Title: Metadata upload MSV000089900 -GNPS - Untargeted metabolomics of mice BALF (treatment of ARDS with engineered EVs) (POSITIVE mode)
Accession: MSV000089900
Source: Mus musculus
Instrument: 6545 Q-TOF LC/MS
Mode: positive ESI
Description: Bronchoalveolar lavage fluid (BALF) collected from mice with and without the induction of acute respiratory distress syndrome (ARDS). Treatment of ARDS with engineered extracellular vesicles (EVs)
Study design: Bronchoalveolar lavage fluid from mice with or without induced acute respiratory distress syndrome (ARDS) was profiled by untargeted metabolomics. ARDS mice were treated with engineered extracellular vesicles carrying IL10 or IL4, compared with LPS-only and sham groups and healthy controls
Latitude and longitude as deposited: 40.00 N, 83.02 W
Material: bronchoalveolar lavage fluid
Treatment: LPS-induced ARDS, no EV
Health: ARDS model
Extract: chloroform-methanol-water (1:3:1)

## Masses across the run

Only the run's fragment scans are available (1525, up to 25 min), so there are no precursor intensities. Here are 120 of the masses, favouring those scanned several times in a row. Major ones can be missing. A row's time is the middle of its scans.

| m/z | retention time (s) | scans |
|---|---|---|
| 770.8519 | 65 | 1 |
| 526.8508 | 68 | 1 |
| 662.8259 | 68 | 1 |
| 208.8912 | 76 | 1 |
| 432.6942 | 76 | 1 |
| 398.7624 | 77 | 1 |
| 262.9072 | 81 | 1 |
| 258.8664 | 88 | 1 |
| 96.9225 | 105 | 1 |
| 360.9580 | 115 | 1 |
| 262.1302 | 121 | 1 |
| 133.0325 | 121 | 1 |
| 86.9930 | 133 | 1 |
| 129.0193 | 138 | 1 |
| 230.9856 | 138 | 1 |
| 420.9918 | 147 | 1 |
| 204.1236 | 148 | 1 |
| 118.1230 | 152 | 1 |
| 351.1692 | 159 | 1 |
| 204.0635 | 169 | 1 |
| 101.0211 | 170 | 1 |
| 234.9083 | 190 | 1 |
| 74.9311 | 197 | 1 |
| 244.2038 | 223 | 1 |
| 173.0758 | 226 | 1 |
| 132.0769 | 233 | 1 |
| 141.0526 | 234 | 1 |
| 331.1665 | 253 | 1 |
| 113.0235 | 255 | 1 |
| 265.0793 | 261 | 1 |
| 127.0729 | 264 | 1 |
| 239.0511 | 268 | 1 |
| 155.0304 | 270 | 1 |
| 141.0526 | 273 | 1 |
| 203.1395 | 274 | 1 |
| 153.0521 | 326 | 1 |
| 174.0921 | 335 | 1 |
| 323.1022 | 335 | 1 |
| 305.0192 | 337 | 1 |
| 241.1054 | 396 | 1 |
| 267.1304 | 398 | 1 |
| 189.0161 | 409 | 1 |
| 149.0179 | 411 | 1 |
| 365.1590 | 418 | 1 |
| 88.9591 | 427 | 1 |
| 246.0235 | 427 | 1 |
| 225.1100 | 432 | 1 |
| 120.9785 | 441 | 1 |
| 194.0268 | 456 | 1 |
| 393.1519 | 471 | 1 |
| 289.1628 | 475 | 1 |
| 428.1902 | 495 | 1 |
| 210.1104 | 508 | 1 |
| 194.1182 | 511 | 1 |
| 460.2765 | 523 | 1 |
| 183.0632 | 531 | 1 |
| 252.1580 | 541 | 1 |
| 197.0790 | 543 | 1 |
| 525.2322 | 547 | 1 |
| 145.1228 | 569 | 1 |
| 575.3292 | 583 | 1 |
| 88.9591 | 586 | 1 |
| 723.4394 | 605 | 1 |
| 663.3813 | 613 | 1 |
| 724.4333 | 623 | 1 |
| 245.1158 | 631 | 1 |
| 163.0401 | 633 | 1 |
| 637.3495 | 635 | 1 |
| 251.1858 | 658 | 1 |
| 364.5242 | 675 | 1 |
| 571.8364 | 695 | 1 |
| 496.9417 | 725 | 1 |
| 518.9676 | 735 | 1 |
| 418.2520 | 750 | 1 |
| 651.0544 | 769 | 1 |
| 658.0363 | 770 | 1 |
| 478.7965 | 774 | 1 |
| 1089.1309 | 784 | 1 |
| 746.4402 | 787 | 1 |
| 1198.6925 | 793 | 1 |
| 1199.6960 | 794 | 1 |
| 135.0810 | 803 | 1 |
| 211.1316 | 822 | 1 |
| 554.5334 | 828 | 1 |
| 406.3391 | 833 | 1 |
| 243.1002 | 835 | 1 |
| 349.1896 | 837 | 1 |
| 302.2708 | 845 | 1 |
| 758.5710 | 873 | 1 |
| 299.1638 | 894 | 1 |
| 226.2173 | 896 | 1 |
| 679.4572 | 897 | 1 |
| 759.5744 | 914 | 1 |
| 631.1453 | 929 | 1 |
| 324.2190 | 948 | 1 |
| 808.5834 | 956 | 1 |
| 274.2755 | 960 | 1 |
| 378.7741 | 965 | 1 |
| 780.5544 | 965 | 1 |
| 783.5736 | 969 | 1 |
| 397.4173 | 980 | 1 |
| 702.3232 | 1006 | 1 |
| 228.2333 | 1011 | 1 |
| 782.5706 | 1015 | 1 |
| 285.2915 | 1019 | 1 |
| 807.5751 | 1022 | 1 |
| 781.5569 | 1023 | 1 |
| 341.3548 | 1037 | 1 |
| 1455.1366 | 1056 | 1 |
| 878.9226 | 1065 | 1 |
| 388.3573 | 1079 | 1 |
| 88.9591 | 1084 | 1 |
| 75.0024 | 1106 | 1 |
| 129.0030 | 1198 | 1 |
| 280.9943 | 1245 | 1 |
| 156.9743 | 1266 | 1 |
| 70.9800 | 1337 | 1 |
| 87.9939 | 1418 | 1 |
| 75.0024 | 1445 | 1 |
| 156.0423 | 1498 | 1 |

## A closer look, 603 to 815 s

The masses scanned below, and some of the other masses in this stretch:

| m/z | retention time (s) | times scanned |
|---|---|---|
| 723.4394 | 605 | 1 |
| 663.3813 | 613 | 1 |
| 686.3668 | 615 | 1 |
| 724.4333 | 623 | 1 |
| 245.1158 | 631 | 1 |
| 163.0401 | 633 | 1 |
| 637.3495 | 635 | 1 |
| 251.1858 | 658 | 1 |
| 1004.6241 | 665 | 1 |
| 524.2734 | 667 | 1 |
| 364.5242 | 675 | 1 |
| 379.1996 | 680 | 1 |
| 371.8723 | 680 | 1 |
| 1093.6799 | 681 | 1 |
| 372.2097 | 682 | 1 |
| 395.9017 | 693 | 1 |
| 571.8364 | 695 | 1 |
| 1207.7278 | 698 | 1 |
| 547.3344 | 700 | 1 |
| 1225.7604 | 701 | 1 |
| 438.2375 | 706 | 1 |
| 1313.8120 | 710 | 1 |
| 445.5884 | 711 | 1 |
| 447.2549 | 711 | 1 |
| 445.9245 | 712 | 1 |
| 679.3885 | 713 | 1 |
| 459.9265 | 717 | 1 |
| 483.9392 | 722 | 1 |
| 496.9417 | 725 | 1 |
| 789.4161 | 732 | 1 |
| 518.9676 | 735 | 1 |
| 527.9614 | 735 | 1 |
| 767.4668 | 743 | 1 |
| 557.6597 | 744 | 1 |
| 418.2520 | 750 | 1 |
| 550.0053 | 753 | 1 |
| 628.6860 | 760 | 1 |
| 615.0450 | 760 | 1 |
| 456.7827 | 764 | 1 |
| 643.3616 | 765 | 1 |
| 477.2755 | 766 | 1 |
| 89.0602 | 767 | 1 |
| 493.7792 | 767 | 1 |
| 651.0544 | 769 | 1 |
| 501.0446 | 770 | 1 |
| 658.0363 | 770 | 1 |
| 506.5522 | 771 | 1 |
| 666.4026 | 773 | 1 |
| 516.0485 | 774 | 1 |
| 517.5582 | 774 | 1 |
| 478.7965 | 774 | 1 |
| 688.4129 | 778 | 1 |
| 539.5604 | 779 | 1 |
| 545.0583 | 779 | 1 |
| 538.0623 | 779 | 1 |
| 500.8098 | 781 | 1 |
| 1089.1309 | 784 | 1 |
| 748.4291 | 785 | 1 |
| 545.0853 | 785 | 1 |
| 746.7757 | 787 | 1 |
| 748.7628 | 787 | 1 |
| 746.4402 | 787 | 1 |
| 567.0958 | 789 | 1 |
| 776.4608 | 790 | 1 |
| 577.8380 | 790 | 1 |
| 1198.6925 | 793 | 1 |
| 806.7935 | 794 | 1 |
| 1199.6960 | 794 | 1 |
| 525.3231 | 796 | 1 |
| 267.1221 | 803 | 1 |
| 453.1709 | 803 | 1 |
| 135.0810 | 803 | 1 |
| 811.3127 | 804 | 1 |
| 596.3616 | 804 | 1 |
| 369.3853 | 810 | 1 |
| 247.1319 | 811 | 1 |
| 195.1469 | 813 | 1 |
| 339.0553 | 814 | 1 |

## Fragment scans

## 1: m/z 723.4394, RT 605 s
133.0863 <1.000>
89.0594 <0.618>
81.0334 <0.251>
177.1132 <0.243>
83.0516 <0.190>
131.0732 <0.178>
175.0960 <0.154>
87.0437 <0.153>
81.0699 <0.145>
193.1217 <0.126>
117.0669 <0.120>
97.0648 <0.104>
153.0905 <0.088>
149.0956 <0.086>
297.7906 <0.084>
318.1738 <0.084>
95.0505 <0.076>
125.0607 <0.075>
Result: HO-PEG16-OH, OCCOCCOCCOCCOCCOCCOCCOCCOCCOCCOCCOCCOCCOCCOCCOCCO; C32H66O17, [M+H]+. No standard was run. (p = 1.00).
Structure candidates for C32H66O17 [M+H]+, most likely first:
- HO-PEG16-OH, OCCOCCOCCOCCOCCOCCOCCOCCOCCOCCOCCOCCOCCOCCOCCOCCO, p=100%
- not listed, p=0%

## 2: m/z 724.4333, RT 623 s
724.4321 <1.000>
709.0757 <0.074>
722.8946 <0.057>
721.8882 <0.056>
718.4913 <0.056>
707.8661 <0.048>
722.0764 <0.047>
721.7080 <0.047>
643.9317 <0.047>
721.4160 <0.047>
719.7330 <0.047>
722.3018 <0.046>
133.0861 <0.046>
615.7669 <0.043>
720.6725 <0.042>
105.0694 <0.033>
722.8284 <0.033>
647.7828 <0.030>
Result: Unassigned.

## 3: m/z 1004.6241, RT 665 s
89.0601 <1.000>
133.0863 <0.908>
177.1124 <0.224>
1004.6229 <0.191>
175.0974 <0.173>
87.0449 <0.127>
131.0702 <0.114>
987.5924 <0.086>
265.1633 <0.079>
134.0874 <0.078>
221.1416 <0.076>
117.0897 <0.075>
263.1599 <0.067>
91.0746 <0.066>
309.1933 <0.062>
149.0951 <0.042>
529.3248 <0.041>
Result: [M+NH4]+ of C44H90O23, probably OCCOCCOCCOCCOCCOCCOCCOCCOCCOCCOCCOCCOCCOCCOCCOCCOCCOCCOCCOCCOCCOCCO. (p = 0.72).
Structure candidates for C44H90O23 [M+NH4]+, most likely first:
- OCCOCCOCCOCCOCCOCCOCCOCCOCCOCCOCCOCCOCCOCCOCCOCCOCCOCCOCCOCCOCCOCCO, p=72%
- not listed, p=28%

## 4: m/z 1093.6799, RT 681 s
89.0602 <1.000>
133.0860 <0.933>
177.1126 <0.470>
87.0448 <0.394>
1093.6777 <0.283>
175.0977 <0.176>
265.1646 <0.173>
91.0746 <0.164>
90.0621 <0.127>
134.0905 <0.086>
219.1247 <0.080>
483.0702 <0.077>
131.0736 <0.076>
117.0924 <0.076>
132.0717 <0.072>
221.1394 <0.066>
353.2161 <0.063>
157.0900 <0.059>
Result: [M+NH4]+ of C48H98O25; best candidate, uncertain: OCCOCCOCCOCCOCCOCCOCCOCCOCCOCCOCCOCCOCCOCCOCCOCCOCCOCCOCCOCCOCCOCCOCCOCCO. What was isolated is the M+1 isotope of that ion. (p = 0.59)

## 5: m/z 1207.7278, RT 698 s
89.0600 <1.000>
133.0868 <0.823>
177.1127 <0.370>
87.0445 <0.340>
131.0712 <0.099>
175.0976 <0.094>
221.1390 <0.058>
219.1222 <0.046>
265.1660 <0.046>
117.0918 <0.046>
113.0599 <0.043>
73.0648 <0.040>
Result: Best ion formula, uncertain: C54H111O28+. This ion alone may not settle the call. (p = 0.72)

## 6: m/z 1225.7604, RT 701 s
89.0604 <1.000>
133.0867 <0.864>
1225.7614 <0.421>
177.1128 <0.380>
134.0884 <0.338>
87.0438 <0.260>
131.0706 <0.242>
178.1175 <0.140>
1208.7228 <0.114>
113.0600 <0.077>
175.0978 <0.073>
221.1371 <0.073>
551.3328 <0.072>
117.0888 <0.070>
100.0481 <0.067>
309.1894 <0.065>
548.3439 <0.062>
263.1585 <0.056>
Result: Best ion formula, uncertain: C54H114NO28+. What was isolated is the M+1 isotope of that ion. (p = 0.68)

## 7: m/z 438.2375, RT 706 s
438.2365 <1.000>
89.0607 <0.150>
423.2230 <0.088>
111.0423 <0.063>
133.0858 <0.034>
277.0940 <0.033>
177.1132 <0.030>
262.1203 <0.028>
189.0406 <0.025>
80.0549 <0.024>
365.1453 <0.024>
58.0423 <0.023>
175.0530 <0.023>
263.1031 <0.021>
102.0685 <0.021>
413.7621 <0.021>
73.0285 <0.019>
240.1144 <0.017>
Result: Unknown.

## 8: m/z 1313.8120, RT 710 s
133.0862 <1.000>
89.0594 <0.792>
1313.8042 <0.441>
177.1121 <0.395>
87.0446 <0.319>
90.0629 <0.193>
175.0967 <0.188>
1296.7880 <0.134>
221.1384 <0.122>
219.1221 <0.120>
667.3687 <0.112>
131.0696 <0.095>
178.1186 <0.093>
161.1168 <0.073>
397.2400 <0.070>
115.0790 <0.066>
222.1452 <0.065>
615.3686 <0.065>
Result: Best ion formula, uncertain: C58H122NO30+. What was isolated is the M+1 isotope of that ion. (p = 0.72)

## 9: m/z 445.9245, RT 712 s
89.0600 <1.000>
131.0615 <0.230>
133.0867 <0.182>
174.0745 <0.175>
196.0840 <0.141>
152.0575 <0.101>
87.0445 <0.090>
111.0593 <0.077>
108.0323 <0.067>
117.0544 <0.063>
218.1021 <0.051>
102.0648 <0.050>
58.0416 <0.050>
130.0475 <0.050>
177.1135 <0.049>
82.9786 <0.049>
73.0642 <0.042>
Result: Unassigned.

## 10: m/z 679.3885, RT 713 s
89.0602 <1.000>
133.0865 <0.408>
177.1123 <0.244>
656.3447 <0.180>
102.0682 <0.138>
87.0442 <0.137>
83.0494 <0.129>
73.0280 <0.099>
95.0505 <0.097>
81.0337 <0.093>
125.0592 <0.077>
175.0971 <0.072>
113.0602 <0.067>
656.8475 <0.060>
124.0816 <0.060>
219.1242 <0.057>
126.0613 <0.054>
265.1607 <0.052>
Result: Unknown.

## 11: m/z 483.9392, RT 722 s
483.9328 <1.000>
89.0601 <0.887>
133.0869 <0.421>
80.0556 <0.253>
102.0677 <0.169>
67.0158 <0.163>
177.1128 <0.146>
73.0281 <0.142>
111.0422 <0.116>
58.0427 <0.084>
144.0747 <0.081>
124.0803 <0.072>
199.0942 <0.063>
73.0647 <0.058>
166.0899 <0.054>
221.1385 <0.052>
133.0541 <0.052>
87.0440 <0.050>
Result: Unknown.

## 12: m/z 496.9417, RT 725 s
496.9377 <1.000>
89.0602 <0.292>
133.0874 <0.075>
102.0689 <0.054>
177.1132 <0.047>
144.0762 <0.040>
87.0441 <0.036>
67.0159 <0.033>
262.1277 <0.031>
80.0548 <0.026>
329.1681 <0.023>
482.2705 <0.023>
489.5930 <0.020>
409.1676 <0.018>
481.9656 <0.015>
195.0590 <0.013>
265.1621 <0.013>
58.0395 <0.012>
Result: No confident match or formula.

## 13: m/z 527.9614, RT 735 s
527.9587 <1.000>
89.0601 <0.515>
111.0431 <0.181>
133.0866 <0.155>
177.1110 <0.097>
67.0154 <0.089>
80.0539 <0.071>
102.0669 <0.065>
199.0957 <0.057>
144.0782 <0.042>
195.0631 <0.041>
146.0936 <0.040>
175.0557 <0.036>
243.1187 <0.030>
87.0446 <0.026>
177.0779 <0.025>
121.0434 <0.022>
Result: Unknown.

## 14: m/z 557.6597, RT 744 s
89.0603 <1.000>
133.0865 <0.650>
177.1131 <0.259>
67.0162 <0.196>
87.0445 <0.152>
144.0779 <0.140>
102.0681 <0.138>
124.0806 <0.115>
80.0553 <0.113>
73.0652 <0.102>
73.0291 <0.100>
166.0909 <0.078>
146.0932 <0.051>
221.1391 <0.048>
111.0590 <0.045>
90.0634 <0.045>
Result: No annotation.

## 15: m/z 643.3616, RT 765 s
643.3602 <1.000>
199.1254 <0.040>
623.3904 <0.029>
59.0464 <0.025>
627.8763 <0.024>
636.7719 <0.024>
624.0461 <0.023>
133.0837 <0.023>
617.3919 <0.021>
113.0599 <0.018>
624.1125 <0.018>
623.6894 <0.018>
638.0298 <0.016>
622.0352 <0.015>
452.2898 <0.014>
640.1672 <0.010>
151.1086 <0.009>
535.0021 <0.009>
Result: Unassigned.

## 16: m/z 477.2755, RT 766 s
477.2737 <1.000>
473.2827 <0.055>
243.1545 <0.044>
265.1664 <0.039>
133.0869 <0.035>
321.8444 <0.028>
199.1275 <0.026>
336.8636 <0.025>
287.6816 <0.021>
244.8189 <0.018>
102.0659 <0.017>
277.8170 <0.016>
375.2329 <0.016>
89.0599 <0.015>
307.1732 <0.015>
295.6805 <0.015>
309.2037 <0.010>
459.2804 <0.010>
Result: Unassigned.

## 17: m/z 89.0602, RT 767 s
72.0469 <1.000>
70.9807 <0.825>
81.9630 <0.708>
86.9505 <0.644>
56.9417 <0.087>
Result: Best ion formula, uncertain: C4H9O2+. Much of the strong signal is not assigned to this ion.

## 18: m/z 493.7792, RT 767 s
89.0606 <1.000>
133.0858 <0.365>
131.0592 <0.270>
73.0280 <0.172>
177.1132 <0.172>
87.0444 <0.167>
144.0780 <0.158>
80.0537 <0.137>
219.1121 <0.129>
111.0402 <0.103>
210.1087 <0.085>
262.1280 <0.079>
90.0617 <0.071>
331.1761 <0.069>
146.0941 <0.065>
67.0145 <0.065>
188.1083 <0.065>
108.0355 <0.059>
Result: Unassigned.

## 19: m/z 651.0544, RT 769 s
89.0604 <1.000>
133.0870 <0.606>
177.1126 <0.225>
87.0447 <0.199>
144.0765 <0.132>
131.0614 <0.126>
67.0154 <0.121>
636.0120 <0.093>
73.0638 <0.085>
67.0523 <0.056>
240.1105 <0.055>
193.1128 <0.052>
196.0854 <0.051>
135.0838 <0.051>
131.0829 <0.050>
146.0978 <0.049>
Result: Unassigned.

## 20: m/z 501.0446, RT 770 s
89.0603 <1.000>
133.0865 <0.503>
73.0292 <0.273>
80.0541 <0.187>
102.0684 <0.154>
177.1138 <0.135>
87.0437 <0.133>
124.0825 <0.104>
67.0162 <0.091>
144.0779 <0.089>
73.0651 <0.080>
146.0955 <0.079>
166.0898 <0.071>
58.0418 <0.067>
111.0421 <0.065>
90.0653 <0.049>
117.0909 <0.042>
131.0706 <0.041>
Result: No confident match or formula.

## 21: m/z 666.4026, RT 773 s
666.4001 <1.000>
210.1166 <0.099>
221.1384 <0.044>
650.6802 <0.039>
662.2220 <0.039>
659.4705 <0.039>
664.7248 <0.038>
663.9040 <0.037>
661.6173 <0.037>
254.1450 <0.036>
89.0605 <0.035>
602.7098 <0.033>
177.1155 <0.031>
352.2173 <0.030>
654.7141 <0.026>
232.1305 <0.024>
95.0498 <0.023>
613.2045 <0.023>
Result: Not annotated.

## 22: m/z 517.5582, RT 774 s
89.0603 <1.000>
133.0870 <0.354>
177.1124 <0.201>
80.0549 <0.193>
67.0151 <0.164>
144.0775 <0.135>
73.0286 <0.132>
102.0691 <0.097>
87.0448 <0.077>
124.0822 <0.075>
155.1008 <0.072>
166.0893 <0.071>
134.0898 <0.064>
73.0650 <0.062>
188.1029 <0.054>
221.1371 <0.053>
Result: Unknown.

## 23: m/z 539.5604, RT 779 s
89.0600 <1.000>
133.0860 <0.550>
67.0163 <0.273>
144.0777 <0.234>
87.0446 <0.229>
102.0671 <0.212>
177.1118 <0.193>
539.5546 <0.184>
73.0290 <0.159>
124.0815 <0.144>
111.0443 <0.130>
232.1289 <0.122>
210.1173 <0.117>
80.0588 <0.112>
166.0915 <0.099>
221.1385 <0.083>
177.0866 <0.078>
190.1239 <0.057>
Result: No confident match or formula.

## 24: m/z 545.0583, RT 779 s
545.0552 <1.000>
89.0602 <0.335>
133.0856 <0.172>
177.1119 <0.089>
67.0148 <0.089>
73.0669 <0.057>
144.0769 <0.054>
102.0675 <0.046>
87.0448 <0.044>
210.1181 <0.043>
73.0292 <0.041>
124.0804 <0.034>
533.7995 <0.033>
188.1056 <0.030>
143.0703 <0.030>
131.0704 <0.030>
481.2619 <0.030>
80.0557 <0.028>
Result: Unassigned.

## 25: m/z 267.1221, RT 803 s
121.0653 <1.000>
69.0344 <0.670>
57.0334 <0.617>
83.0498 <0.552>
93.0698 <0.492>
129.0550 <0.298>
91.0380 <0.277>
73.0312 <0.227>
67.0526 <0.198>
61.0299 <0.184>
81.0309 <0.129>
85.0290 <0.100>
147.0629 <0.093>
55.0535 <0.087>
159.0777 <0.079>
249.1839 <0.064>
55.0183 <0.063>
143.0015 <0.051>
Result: Composition C14H19O5+; not identified further. (p = 1.00).
Structure candidates for C14H20O6 [M+H-H2O]+, most likely first:
- Cc1ccc(C2OC(CO)C(O)C(C(O)CO)O2)cc1, p=6%
- Cc1ccc(C2OCC(O)C(C(O)C(O)CO)O2)cc1, p=6%
- not listed, p=88%

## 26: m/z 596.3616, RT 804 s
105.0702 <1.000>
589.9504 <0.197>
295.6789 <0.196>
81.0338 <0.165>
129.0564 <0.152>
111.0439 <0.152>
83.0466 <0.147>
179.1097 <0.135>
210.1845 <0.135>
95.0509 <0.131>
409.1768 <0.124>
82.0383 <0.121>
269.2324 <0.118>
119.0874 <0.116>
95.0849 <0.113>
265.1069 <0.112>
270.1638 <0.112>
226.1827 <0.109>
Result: Not annotated.

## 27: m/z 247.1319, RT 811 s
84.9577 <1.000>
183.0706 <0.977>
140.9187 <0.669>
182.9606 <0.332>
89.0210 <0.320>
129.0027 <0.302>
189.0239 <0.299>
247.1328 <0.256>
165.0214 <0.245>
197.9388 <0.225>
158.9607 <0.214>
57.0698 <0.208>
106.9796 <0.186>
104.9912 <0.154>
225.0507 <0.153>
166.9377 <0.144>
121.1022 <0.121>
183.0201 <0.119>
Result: Unknown.

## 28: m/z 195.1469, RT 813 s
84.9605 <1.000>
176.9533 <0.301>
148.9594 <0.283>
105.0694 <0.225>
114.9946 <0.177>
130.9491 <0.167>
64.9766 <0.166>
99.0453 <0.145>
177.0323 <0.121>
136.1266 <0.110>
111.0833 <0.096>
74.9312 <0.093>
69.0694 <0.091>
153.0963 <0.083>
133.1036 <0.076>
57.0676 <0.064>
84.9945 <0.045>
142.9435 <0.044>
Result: Best ion formula, uncertain: C9H20N2NaO+. This ion alone may not settle the call. Much of the strong signal is not assigned to this ion.

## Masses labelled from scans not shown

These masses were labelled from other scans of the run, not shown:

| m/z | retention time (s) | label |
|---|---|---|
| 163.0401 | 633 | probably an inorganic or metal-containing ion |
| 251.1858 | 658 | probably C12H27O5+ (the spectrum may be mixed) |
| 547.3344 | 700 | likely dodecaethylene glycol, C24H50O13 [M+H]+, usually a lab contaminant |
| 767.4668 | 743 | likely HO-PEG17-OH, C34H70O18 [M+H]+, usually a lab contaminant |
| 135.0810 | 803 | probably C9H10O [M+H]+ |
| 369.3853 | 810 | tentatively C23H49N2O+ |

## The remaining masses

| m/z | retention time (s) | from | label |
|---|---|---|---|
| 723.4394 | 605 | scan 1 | HO-PEG16-OH, C32H66O17 [M+H]+, usually a lab contaminant |
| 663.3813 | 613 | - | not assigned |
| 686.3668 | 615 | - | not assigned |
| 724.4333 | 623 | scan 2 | not assigned |
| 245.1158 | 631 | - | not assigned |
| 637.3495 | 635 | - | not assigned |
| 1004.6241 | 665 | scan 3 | likely OCCOCCOCCOCCOCCOCCOCCOCCOCCOCCOCCOCCOCCOCCOCCOCCOCCOCCOCCOCCOCCOCCO, C44H90O23 [M+NH4]+, usually a lab contaminant |
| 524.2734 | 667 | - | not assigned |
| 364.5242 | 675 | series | probably a PEG-type polymer or detergent, in a series 44.026 Da apart in neutral mass |
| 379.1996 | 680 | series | probably a PEG-type polymer or detergent, in a series 44.026 Da apart in neutral mass |
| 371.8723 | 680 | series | probably a PEG-type polymer or detergent, in a series 44.026 Da apart in neutral mass |
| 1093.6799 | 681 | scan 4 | perhaps an isotope peak of C48H102NO25+ |
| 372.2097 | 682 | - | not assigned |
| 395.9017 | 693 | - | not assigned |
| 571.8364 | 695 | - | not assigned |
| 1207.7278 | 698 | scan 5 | tentatively C54H111O28+ |
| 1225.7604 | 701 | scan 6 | perhaps an isotope peak of C54H114NO28+ |
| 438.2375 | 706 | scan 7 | not assigned |
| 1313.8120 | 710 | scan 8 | perhaps an isotope peak of C58H122NO30+ |
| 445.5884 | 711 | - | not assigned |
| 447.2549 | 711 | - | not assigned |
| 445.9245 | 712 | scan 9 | not assigned |
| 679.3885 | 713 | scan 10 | not assigned |
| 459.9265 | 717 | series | probably a PEG-type polymer or detergent, in a series 44.026 Da apart in neutral mass |
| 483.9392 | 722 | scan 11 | not assigned |
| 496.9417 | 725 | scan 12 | not assigned |
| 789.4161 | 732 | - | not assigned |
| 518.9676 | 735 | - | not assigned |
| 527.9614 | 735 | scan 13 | not assigned |
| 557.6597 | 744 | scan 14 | not assigned |
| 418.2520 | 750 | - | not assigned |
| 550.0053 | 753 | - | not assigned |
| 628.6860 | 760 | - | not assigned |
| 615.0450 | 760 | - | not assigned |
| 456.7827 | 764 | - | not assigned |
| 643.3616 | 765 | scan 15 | not assigned |
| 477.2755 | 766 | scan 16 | not assigned |
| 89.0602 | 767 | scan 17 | tentatively C4H9O2+ (the spectrum may be mixed) |
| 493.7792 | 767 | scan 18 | not assigned |
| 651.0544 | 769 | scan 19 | not assigned |
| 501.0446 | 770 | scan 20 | not assigned |
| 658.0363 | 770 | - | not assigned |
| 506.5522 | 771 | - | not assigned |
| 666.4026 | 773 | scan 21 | not assigned |
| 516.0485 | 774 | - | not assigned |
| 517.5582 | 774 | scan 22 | not assigned |
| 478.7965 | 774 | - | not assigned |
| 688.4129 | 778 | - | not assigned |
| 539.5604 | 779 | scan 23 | not assigned |
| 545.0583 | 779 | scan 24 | not assigned |
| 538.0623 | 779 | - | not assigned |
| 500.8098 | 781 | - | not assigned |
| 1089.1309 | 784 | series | probably a PEG-type polymer or detergent, in a series 44.026 Da apart in neutral mass |
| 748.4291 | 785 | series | probably a PEG-type polymer or detergent, in a series 44.026 Da apart in neutral mass |
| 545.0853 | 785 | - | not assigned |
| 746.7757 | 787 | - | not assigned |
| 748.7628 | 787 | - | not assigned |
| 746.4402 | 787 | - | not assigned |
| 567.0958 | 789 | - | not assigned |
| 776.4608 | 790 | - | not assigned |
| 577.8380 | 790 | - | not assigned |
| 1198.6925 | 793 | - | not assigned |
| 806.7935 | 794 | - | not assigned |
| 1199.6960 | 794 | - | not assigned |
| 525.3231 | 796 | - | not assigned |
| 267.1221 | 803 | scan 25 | C14H19O5+ |
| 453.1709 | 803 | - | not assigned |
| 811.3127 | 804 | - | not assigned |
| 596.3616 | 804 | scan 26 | not assigned |
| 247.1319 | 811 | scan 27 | not assigned |
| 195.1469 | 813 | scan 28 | tentatively C9H20N2NaO+ (the spectrum may be mixed) |
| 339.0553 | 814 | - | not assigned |